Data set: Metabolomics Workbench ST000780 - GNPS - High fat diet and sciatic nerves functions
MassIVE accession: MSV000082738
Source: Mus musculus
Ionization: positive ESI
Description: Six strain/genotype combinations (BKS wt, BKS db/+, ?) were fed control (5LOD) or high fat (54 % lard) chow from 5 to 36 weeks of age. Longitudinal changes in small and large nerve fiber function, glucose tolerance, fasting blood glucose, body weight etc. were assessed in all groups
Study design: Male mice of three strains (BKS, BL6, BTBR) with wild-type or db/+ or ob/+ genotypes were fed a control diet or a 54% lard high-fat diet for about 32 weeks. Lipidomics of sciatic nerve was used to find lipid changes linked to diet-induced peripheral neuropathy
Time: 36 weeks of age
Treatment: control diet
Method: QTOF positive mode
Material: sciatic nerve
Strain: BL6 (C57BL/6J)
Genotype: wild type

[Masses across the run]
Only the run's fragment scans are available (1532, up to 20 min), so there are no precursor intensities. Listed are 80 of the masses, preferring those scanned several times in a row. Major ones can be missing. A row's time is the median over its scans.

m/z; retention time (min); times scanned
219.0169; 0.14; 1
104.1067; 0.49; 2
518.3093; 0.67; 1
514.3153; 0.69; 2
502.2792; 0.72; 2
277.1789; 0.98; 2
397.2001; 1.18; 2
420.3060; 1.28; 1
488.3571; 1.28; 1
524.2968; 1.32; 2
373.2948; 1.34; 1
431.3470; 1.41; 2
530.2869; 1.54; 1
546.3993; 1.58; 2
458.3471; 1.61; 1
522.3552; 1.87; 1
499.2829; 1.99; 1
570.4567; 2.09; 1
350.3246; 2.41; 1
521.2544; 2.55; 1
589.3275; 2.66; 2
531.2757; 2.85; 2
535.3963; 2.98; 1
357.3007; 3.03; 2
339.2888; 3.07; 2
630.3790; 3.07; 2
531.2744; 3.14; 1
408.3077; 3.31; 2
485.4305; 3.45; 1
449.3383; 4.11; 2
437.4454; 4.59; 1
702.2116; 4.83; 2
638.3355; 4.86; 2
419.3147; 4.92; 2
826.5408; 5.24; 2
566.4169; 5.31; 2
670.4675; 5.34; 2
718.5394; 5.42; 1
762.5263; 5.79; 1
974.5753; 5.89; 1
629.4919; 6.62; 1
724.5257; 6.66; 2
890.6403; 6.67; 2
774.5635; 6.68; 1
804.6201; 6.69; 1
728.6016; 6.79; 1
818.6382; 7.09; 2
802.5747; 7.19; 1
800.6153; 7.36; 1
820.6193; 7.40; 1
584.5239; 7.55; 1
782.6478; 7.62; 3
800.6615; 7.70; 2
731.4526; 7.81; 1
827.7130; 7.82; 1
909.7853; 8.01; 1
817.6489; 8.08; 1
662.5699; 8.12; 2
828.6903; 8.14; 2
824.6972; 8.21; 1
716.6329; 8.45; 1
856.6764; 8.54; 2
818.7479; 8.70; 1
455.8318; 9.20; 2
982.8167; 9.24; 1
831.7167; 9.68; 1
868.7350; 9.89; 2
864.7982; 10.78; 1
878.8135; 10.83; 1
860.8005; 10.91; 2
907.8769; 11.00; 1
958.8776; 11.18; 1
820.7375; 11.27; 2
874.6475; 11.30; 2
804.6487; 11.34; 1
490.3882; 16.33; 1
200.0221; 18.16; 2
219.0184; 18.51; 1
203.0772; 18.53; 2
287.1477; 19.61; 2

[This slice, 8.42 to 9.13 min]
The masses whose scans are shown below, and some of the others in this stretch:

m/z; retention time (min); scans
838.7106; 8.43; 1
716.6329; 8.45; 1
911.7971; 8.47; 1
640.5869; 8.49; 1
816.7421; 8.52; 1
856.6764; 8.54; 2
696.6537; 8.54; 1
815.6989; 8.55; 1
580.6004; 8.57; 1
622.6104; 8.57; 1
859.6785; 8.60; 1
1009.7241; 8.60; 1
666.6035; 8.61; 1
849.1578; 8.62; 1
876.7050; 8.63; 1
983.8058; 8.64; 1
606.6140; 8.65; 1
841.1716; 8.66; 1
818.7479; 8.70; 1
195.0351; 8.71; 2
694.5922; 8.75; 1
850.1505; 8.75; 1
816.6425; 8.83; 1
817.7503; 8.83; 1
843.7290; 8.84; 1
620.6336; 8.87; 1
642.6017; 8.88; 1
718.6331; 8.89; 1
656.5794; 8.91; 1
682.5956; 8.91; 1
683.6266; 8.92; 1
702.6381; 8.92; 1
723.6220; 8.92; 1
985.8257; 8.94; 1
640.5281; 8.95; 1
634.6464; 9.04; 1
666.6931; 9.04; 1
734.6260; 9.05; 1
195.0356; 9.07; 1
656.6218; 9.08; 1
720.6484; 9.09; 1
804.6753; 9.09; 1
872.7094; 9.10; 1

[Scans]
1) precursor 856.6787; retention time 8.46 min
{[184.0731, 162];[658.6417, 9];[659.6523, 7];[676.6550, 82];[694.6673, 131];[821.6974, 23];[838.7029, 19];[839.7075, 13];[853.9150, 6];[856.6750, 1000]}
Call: Tentative composition C49H95NO8P+. Confidence 0.73.
Annotated peaks:
  856.6750 C49H95NO8P+ (precursor)
  184.0731 C5H15NO4P+

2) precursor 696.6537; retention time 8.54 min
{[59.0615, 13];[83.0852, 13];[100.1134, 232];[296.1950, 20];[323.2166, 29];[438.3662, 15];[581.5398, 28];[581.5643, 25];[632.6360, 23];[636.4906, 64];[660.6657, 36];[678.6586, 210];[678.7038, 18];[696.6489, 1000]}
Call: Tentative composition C43H86NO5+. This scan alone may not settle the call.

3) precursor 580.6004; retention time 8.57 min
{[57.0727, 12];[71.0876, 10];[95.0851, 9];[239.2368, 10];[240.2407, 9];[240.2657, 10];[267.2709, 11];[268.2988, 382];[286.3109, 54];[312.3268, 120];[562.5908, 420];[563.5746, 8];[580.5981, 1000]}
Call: Likely formula C38H77NO2 ([M+H]+, ion C38H78NO2+). Confidence 0.99.
Annotated peaks:
  580.5981 C38H78NO2+ (precursor)
  562.5908 C38H76NO+
  312.3268 C20H42NO+
  286.3109 C18H40NO+
  268.2988 C18H38N+
Chance of each structure for C38H77NO2 [M+H]+:
  29% N-[(2S,3R)-3-hydroxyoctadecan-2-yl]icosanamide, CCCCCCCCCCCCCCCCCCCC(=O)NC(C)C(O)CCCCCCCCCCCCCCC
  10% N-(1-hydroxyoctadecan-2-yl)icosanamide, CCCCCCCCCCCCCCCCCCCC(=O)NC(CO)CCCCCCCCCCCCCCCC
  61% not listed

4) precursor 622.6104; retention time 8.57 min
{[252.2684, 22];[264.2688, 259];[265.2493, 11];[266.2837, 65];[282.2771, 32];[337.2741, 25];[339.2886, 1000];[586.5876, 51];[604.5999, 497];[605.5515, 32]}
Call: Likely formula C40H79NO3 ([M+H]+, ion C40H80NO3+). Confidence 0.99. Class: Sphingolipids.
Annotated peaks:
  604.5999 C40H78NO2+
  339.2886 C21H39O3+
  266.2837 C18H36N+
  264.2688 C18H34N+

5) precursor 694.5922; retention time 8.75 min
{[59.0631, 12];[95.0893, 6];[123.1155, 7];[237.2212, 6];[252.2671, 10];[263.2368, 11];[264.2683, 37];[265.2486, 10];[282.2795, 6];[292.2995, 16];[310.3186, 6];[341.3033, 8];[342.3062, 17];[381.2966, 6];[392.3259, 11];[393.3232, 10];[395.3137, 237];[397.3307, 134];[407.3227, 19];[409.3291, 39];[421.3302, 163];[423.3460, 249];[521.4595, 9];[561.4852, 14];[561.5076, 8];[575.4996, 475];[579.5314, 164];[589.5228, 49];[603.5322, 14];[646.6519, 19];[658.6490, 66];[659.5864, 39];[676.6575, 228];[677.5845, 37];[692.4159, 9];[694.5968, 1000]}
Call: triacylglycerol; TG 39:2; C42H76O6; [M+NH4]+.
Annotated peaks:
  694.5968 C42H80NO6+ (precursor)
  579.5314 C37H71O4+
  575.4996 C37H67O4+
  423.3460 C26H47O4+
  421.3302 C26H45O4+
  409.3291 C25H45O4+
  397.3307 C24H45O4+
  395.3137 C24H43O4+
  264.2683 C18H34N+

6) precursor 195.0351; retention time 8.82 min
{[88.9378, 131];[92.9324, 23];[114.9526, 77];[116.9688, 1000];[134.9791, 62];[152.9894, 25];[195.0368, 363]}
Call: Likely inorganic or metal-containing ion. Confidence 0.80.

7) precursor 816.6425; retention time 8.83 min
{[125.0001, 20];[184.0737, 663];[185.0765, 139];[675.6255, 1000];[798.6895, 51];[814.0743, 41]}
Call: Level 4: C46H91NO8P+.
Annotated peaks:
  675.6255 C44H83O4+
  184.0737 C5H15NO4P+

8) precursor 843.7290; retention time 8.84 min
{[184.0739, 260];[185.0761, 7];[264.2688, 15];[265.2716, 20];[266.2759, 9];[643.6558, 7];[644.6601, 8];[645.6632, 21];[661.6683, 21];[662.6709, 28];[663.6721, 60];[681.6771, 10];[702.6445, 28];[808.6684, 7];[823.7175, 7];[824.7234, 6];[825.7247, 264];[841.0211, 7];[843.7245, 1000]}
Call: sphingomyelin; SM 44:1;O2; C49H99N2O6P; [M+H]+. Sum composition; the individual chains are not resolved.
Annotated peaks:
  843.7245 C49H100N2O6P+ (precursor)
  825.7247 C49H98N2O5P+
  661.6683 C48H85+
  645.6632 C43H85N2O+
  264.2688 C18H34N+
  184.0739 C5H15NO4P+

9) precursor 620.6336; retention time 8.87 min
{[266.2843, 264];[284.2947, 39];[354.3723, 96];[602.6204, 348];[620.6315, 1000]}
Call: Ion formula C41H82NO2+; adduct and structure open. Confidence 1.00. Class: Sphingolipids.
Annotated peaks:
  620.6315 C41H82NO2+ (precursor)
  602.6204 C41H80NO+
  354.3723 C23H48NO+
  284.2947 C18H38NO+
  266.2843 C18H36N+
Chance of each structure for C41H81NO2 [M+H]+:
  21% CCCCCCCCCCCCCC=CC(O)C(C)NC(=O)CCCCCCCCCCCCCCCCCCCCCC (in silico)
  79% not listed

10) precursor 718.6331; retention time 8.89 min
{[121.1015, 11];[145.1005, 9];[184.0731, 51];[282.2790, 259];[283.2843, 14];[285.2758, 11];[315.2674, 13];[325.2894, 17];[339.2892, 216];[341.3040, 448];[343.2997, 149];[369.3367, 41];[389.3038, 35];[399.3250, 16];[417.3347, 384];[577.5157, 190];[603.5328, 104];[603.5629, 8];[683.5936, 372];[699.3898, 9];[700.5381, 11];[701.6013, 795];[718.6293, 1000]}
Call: Ion formula C45H84NO5+; adduct and structure open. Confidence 0.99. Class: Glycerolipids.
Annotated peaks:
  718.6293 C45H84NO5+ (precursor)
  683.5936 C45H79O4+
  603.5328 C39H71O4+
  577.5157 C37H69O4+
  417.3347 C27H45O3+
  389.3038 C25H41O3+
  369.3367 C23H45O3+
  343.2997 C24H39O+
  341.3040 C21H41O3+
  339.2892 C21H39O3+
  282.2790 C18H36NO+

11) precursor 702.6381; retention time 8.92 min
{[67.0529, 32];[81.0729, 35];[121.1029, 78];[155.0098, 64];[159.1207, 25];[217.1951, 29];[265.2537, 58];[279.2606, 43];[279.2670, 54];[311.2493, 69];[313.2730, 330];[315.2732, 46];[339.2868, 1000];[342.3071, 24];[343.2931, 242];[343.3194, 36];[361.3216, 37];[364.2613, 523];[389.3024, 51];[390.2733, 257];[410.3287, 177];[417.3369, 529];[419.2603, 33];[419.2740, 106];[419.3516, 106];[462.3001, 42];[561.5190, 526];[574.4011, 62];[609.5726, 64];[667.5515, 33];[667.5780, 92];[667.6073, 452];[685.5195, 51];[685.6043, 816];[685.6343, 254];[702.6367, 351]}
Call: Tentative composition C45H84NO4+.

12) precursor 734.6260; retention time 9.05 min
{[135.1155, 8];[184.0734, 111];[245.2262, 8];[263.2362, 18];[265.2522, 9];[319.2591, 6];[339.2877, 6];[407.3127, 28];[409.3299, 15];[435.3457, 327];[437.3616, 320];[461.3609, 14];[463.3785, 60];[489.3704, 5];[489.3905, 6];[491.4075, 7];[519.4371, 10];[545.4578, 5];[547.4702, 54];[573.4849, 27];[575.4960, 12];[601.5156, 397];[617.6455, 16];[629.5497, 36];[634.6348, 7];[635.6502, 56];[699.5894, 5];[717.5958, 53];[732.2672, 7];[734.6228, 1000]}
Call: Level 3: TG 42:3 | C45H80O6 | [M+NH4]+. Only the total of carbons and double bonds is known.
Annotated peaks:
  734.6228 C45H84NO6+ (precursor)
  629.5497 C41H73O4+
  601.5156 C39H69O4+
  573.4849 C37H65O4+
  547.4702 C35H63O4+
  463.3785 C29H51O4+
  437.3616 C27H49O4+
  435.3457 C27H47O4+
  263.2362 C18H31O+

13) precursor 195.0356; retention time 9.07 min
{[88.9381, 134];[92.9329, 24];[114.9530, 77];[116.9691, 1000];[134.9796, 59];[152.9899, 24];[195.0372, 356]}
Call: Likely inorganic or metal-containing ion. Confidence 0.80.

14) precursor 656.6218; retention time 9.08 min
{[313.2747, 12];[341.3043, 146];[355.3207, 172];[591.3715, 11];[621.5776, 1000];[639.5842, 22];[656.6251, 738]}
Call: Tentative formulas, best first: C40H82NO5+, score 0.39.

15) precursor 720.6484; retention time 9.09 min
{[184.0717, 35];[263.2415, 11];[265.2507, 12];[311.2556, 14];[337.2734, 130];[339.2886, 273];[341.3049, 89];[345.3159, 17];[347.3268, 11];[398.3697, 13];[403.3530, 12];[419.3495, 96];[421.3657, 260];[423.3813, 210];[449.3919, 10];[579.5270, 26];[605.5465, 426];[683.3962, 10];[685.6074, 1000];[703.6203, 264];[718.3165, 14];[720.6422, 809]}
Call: Level 3: DG 42:3 | C45H82O5 | [M+NH4]+. Sum composition; the individual chains are not resolved.
Annotated peaks:
  720.6422 C45H86NO5+ (precursor)
  703.6203 C45H83O5+
  605.5465 C39H73O4+
  423.3813 C27H51O3+
  421.3657 C27H49O3+
  419.3495 C27H47O3+
  341.3049 C21H41O3+
  339.2886 C21H39O3+
  337.2734 C21H37O3+

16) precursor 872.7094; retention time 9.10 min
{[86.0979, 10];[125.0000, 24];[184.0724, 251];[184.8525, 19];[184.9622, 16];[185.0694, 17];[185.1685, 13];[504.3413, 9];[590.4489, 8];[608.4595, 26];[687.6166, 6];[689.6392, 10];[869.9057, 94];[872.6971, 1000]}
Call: Fragments are those of a phosphatidylcholine. Mass fits PC 42:1, C50H98NO8P, as [M+H]+. Only the total of carbons and double bonds is known.
Annotated peaks:
  184.0724 C5H15NO4P+
  125.0000 C2H6O4P+

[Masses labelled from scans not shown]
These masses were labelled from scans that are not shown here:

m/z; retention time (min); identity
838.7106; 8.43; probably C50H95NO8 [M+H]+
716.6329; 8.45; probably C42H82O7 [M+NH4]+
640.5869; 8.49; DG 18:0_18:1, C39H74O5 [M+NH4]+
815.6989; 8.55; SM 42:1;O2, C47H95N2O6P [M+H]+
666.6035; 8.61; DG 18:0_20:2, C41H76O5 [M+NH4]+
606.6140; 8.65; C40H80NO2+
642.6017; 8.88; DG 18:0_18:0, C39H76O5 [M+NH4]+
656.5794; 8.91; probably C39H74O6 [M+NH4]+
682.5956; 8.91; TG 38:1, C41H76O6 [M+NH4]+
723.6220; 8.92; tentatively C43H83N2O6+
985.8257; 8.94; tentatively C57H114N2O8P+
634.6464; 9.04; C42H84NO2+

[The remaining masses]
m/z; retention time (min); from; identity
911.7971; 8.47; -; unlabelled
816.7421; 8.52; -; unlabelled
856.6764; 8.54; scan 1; tentatively C49H95NO8P+
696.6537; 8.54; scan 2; tentatively C43H86NO5+
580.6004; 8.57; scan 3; probably C38H77NO2 [M+H]+
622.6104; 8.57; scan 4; probably C40H79NO3 [M+H]+
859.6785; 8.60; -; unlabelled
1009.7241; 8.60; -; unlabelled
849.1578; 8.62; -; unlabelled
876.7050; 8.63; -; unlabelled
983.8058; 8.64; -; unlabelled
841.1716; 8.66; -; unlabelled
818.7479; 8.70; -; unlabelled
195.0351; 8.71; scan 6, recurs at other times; probably an inorganic or metal-containing ion (perhaps background, or a peak's tail)
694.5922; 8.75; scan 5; TG 39:2, C42H76O6 [M+NH4]+
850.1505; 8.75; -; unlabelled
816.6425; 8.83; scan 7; C46H91NO8P+
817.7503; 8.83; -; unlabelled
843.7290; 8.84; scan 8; SM 44:1;O2, C49H99N2O6P [M+H]+
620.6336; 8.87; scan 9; C41H82NO2+
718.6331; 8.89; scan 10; C45H84NO5+
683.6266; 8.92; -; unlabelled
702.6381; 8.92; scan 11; tentatively C45H84NO4+
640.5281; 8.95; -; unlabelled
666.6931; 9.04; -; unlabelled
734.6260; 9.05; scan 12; TG 42:3, C45H80O6 [M+NH4]+
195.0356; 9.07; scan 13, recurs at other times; probably an inorganic or metal-containing ion (perhaps background, or a peak's tail)
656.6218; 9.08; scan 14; unlabelled
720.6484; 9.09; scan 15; DG 42:3, C45H82O5 [M+NH4]+
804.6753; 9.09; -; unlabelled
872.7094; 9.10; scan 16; PC 42:1, C50H98NO8P [M+H]+